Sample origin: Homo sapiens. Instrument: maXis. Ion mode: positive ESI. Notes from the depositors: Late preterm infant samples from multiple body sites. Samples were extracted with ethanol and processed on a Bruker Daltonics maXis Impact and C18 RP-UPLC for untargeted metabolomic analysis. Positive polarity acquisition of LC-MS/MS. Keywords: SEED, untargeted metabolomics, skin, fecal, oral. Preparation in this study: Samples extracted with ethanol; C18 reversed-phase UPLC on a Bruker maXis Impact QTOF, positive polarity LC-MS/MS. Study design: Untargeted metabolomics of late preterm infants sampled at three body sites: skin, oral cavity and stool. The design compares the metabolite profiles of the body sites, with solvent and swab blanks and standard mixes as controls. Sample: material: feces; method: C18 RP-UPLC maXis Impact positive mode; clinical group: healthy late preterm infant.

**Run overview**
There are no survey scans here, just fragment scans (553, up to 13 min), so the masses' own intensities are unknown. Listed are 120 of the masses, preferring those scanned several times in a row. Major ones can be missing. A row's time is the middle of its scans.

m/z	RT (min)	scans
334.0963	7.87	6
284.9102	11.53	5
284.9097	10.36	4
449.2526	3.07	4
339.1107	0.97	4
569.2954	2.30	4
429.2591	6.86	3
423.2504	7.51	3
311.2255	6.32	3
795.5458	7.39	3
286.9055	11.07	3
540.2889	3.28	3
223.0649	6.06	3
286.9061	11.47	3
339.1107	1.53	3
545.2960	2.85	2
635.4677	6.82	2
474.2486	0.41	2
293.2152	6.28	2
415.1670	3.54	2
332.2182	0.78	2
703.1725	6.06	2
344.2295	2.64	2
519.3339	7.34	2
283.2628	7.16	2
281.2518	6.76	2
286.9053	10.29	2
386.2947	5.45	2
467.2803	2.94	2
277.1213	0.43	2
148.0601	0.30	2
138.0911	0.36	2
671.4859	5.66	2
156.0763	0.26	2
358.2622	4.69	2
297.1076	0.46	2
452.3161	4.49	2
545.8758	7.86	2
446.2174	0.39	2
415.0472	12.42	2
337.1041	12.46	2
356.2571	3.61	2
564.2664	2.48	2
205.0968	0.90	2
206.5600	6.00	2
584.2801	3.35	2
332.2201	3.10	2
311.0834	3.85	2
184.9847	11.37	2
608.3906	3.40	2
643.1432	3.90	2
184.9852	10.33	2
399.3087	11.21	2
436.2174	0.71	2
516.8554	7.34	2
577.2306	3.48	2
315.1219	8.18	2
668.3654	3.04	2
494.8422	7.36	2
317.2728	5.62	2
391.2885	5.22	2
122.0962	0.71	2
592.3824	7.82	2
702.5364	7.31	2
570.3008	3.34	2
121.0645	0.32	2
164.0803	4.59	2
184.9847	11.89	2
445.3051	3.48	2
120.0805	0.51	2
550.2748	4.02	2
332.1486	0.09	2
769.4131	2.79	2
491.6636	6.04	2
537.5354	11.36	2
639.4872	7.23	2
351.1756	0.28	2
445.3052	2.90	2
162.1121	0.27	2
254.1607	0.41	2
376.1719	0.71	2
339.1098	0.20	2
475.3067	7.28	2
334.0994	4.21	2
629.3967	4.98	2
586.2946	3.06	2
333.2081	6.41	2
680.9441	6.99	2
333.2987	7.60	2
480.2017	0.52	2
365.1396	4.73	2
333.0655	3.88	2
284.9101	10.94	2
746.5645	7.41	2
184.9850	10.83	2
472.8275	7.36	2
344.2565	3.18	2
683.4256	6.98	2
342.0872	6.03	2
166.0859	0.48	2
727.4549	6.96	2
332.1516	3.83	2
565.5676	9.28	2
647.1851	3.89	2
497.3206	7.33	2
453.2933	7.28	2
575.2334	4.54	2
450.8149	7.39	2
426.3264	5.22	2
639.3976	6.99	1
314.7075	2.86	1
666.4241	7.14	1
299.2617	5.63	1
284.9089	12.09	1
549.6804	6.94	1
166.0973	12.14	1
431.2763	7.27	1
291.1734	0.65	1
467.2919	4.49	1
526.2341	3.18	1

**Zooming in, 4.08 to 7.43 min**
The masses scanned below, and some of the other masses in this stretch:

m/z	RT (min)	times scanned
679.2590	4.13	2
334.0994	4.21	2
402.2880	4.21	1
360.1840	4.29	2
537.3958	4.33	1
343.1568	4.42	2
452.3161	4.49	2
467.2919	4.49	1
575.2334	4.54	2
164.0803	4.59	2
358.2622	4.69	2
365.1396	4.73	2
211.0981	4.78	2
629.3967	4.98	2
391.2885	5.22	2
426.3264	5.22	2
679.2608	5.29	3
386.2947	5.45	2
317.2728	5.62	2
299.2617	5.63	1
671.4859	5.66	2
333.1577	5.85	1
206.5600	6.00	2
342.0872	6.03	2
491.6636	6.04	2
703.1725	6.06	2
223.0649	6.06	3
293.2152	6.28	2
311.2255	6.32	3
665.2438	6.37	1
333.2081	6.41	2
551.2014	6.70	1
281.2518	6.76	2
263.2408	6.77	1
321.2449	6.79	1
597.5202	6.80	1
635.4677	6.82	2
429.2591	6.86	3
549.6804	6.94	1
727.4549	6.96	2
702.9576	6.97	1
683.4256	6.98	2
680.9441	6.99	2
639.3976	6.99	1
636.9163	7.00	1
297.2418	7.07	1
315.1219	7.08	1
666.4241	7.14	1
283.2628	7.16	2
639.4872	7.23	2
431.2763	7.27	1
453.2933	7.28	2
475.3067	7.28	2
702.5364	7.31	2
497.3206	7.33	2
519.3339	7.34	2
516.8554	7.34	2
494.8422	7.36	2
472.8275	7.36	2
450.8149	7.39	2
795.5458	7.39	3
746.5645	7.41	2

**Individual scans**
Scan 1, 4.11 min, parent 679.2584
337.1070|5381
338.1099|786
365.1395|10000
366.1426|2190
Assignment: Ranked ion formulas (unconfirmed): C33H43O15+ 0.56. The first would be C33H42O15 as [M+H]+. Under C33H43O15+: assigned product ions: 365.1395 C22H21O5+, 337.1070 C20H17O5+. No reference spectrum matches.

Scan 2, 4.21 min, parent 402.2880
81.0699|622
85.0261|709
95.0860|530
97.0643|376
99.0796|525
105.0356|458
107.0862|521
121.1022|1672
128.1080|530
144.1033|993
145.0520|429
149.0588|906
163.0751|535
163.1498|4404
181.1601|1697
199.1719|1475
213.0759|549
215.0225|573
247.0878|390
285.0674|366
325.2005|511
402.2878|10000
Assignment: Fragments with one fitting formula: 128.1080 C7H14NO+, 121.1022 C9H13+, 107.0862 C8H11+, 95.0860 C7H11+, 81.0699 C6H9+. No formula scored well. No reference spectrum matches.

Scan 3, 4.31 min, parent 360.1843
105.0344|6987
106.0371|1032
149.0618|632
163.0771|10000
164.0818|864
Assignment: Tentative composition C18H23FN5O2+. This ion alone may not settle the call. Some main peaks are unassigned, so the spectrum may be mixed.

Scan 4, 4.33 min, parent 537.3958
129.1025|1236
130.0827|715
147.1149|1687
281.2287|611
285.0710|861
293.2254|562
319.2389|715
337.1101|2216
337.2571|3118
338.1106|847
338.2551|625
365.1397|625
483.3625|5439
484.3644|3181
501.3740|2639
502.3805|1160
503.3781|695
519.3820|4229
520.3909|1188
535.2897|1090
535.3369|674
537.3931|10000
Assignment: Losses from the precursor: 2 H2O to 501.3740, 3 H2O to 483.3625. No formula scored well. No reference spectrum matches.

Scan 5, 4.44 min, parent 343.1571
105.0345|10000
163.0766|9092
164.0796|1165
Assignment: Tentative composition C18H20FN4O2+. A better scan would help confirm this.

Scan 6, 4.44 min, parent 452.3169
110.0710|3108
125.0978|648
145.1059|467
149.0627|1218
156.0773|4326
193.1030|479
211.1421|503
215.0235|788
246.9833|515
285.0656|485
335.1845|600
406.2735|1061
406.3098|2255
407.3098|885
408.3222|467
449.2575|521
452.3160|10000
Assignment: Losses from the precursor: CH2O2 to 406.3098, C2H6O to 406.2735. No formula scored well. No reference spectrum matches.

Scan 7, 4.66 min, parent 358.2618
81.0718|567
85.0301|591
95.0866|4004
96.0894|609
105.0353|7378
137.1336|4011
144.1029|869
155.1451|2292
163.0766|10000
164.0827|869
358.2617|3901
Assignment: Fragments with one fitting formula: 144.1029 C7H14NO2+, 137.1336 C10H17+, 95.0866 C7H11+. No formula scored well. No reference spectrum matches.

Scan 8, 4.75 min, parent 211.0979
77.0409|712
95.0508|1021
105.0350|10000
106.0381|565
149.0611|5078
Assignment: Tentative composition C11H15O4+. A better scan would help confirm this. Some main peaks are unassigned, so the spectrum may be mixed.

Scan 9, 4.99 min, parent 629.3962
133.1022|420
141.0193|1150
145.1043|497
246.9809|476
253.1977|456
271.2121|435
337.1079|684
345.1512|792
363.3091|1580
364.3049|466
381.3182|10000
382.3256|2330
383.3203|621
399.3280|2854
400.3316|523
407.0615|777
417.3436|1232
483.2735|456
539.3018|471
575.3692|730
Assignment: Tentative composition C32H57N2O10+. This ion alone may not settle the call.

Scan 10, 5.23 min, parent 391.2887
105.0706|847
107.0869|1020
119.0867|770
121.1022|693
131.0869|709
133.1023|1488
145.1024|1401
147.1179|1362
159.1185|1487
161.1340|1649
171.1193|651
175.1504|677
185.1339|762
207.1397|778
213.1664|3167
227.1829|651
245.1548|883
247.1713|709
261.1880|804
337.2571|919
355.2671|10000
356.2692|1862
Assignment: Losses from the precursor: 2 H2O to 355.2671. Fragments with one fitting formula: 147.1179 C11H15+, 133.1023 C10H13+, 121.1022 C9H13+, 105.0706 C8H9+. Ranked ion formulas (unconfirmed): C21H43O4S+ 0.12. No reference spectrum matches.

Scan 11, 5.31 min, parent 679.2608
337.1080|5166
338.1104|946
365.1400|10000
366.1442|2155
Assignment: Ranked ion formulas (unconfirmed): C33H43O15+ 0.36. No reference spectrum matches.

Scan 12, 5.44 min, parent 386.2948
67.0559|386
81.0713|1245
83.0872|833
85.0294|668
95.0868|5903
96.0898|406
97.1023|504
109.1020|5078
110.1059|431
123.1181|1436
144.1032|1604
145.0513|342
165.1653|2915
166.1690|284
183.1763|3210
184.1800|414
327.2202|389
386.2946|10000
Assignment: Fragments with one fitting formula: 109.1020 C8H13+, 85.0294 C4H5O2+. No formula scored well. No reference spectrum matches.

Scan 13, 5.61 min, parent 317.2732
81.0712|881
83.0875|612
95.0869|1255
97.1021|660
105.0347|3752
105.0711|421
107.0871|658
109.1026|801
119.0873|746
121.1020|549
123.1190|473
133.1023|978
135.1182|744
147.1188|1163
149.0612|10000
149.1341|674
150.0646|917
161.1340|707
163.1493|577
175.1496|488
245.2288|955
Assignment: Fragments with one fitting formula: 97.1021 C7H13+. No formula scored well. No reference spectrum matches.

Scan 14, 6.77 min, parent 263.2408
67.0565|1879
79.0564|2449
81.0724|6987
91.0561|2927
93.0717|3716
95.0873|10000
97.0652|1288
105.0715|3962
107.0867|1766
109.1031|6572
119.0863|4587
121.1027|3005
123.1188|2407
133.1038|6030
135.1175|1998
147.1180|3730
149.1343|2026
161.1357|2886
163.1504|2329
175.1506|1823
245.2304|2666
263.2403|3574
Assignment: Losses from the precursor: H2O to 245.2304. No formula scored well. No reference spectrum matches.

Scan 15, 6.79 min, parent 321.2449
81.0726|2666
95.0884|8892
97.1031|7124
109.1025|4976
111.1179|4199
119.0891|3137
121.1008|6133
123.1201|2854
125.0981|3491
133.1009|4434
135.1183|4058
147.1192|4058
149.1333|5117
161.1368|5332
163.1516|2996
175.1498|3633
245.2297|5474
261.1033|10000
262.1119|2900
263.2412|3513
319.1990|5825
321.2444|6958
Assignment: Fragments with one fitting formula: 149.1333 C11H17+, 121.1008 C9H13+, 111.1179 C8H15+. No formula scored well. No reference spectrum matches.

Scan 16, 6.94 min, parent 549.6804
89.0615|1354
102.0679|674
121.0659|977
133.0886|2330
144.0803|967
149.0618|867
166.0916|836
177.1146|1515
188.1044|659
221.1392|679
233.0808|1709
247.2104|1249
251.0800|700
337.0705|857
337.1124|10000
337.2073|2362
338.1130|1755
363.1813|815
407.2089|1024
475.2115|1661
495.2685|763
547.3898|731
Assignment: Fragments with one fitting formula: 144.0803 C10H10N+, 121.0659 C8H9O+. No formula scored well. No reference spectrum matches.

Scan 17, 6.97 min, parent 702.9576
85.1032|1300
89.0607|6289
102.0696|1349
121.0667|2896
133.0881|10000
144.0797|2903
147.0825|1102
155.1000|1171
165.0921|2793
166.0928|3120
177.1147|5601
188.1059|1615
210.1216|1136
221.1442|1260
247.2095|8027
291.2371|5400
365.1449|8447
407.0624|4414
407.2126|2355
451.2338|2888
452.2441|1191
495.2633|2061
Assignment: Fragments with one fitting formula: 165.0921 C10H13O2+, 89.0607 C4H9O2+. No formula scored well. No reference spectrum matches.

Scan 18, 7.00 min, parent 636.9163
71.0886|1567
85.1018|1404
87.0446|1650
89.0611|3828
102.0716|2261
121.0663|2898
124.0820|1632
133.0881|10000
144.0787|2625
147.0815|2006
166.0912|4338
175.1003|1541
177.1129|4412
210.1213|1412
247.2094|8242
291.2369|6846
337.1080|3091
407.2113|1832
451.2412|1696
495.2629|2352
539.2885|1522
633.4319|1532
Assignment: Fragments with one fitting formula: 87.0446 C4H7O2+, 85.1018 C6H13+. No formula scored well. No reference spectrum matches.

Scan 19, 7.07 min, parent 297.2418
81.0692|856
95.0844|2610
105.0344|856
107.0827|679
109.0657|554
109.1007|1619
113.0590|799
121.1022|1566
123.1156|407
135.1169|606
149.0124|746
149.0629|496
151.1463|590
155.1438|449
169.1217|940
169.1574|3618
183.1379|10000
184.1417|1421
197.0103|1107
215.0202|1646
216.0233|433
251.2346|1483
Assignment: Likely formula C18H32O3 ([M+H]+, ion C18H33O3+). Confidence 0.83.
Peaks:
- 81.0692: C6H9+
- 95.0844: C7H11+
- 105.0344: C7H5O+
- 109.0657: C7H9O+ (C11H24O2 lost)
- 109.1007: C8H13+ (C10H20O3 lost)
- 113.0590: C6H9O2+ (C12H24O lost)
- 121.1022: C9H13+ (C9H20O3 lost)
- 135.1169: C10H15+ (C8H18O3 lost)
- 155.1438: C10H19O+ (C8H14O2 lost)
- 169.1217: C10H17O2+ (C8H16O lost)
- 183.1379: C11H19O2+ (C7H14O lost)

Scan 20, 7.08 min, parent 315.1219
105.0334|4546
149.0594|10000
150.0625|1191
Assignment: [M+H]+ of C18H18O5; probably Diethylene glycol dibenzoate, O=C(OCCOCCOC(=O)c1ccccc1)c1ccccc1 or a near isomer. Confidence 0.89.
Chance of each structure for C18H18O5 [M+H]+:
- Diethylene glycol dibenzoate, O=C(OCCOCCOC(=O)c1ccccc1)c1ccccc1: 0.42
- not listed: 0.58
Peaks:
- 105.0334: C7H5O+
- 149.0594: C9H9O2+ (C9H10O3 lost)

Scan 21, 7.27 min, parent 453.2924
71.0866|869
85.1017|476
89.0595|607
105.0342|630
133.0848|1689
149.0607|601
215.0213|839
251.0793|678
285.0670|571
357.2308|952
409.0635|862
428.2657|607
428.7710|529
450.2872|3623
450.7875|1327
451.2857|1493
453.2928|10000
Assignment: Fragments with one fitting formula: 89.0595 C4H9O2+, 85.1017 C6H13+, 71.0866 C5H11+. No formula scored well. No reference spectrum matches.

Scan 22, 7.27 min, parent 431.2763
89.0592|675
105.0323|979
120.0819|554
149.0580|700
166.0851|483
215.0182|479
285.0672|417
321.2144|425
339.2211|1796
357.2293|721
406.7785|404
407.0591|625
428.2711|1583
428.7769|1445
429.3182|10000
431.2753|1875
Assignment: Fragments with one fitting formula: 120.0819 C8H10N+, 89.0592 C4H9O2+. No formula scored well. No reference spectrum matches.

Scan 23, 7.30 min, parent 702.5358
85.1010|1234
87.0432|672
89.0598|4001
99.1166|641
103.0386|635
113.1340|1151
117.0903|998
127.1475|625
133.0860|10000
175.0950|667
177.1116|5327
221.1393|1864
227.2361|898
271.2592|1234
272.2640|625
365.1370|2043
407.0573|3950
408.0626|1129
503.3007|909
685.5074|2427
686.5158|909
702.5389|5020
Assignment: Tentative composition C35H76NO12+. Confidence 0.63.
Chance of each structure for C35H72O12 [M+NH4]+:
- CCCCCCCCCCCCCOCCOCCOCCOCCOCCOCCOCCOCCOCCOCCOCCO: 0.34
- CC(C)CCCCCCCCCCOCCOCCOCCOCCOCCOCCOCCOCCOCCOCCOCCO: 0.04
- not listed: 0.62
Peaks:
- 85.1010: C6H13+
- 87.0432: C4H7O2+
- 89.0598: C4H9O2+
- 99.1166: C7H15+
- 103.0386: C4H7O3+
- 117.0903: C6H13O2+
- 127.1475: C9H19+
- 133.0860: C6H13O3+
- 177.1116: C8H17O4+
- 221.1393: C10H21O5+
- 227.2361: C15H31O+
- 685.5074: C35H73O12+ (NH3 lost)
- 702.5389: C35H76NO12+ (precursor)

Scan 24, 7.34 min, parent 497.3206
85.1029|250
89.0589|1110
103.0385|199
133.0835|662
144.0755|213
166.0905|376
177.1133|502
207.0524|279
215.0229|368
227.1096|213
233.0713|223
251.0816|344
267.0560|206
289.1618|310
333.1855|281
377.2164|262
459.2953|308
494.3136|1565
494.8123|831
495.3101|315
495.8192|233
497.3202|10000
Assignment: Fragments with one fitting formula: 103.0385 C4H7O3+, 89.0589 C4H9O2+. No formula scored well. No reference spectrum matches.

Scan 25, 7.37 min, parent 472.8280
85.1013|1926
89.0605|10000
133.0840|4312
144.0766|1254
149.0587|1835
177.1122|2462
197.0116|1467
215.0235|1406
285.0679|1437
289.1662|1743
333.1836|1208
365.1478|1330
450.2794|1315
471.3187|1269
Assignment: Fragments with one fitting formula: 89.0605 C4H9O2+, 85.1013 C6H13+. No formula scored well. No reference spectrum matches.

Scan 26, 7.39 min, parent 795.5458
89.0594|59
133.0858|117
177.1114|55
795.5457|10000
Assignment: Likely formula C39H80O14 ([M+Na]+, ion C39H80NaO14+). This ion alone may not settle the call. Confidence 0.79.
Peaks:
- 89.0594: C4H9O2+
- 133.0858: C6H13O3+
- 177.1114: C8H17O4+
- 795.5457: C39H80NaO14+ (precursor)

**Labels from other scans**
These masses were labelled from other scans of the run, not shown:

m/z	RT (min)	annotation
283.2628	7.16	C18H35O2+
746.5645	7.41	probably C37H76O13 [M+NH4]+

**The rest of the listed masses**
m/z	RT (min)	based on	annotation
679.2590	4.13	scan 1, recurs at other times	unassigned (perhaps background, or a peak's tail)
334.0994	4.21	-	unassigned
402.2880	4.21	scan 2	unassigned
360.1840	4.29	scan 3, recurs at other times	tentatively C18H23FN5O2+ (the spectrum may be mixed) (perhaps background, or a peak's tail)
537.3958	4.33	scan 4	unassigned
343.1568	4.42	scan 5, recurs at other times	tentatively C18H20FN4O2+ (perhaps background, or a peak's tail)
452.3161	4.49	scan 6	unassigned
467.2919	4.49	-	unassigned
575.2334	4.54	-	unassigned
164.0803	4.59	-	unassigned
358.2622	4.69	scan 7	unassigned
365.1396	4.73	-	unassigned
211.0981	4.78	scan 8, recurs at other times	tentatively C11H15O4+ (the spectrum may be mixed) (perhaps background, or a peak's tail)
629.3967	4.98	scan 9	tentatively C32H57N2O10+
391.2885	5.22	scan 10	unassigned
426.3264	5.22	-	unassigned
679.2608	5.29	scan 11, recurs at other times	unassigned (perhaps background, or a peak's tail)
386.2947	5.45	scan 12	unassigned
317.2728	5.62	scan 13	unassigned
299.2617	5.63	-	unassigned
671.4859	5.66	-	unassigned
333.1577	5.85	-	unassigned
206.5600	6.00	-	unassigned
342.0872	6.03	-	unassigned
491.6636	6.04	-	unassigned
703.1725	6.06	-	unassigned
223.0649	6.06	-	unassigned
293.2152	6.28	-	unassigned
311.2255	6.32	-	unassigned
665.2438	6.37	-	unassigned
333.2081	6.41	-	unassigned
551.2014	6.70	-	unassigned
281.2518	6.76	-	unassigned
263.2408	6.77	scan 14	unassigned
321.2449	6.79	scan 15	unassigned
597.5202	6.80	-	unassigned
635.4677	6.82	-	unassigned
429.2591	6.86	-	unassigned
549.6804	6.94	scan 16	unassigned
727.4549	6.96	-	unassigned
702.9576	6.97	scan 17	unassigned
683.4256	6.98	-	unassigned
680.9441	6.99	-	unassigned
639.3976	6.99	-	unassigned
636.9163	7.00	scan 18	unassigned
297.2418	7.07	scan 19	probably C18H32O3 [M+H]+
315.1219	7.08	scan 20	likely Diethylene glycol dibenzoate or an isomer, C18H18O5 [M+H]+, usually a lab contaminant
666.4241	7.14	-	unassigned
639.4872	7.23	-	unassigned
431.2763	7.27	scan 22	unassigned
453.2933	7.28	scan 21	unassigned
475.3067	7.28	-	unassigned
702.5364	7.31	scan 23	tentatively C35H76NO12+
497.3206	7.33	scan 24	unassigned
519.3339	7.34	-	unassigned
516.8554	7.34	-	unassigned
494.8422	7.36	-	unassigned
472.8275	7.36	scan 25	unassigned
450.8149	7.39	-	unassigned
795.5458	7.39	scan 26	probably C39H80O14 [M+Na]+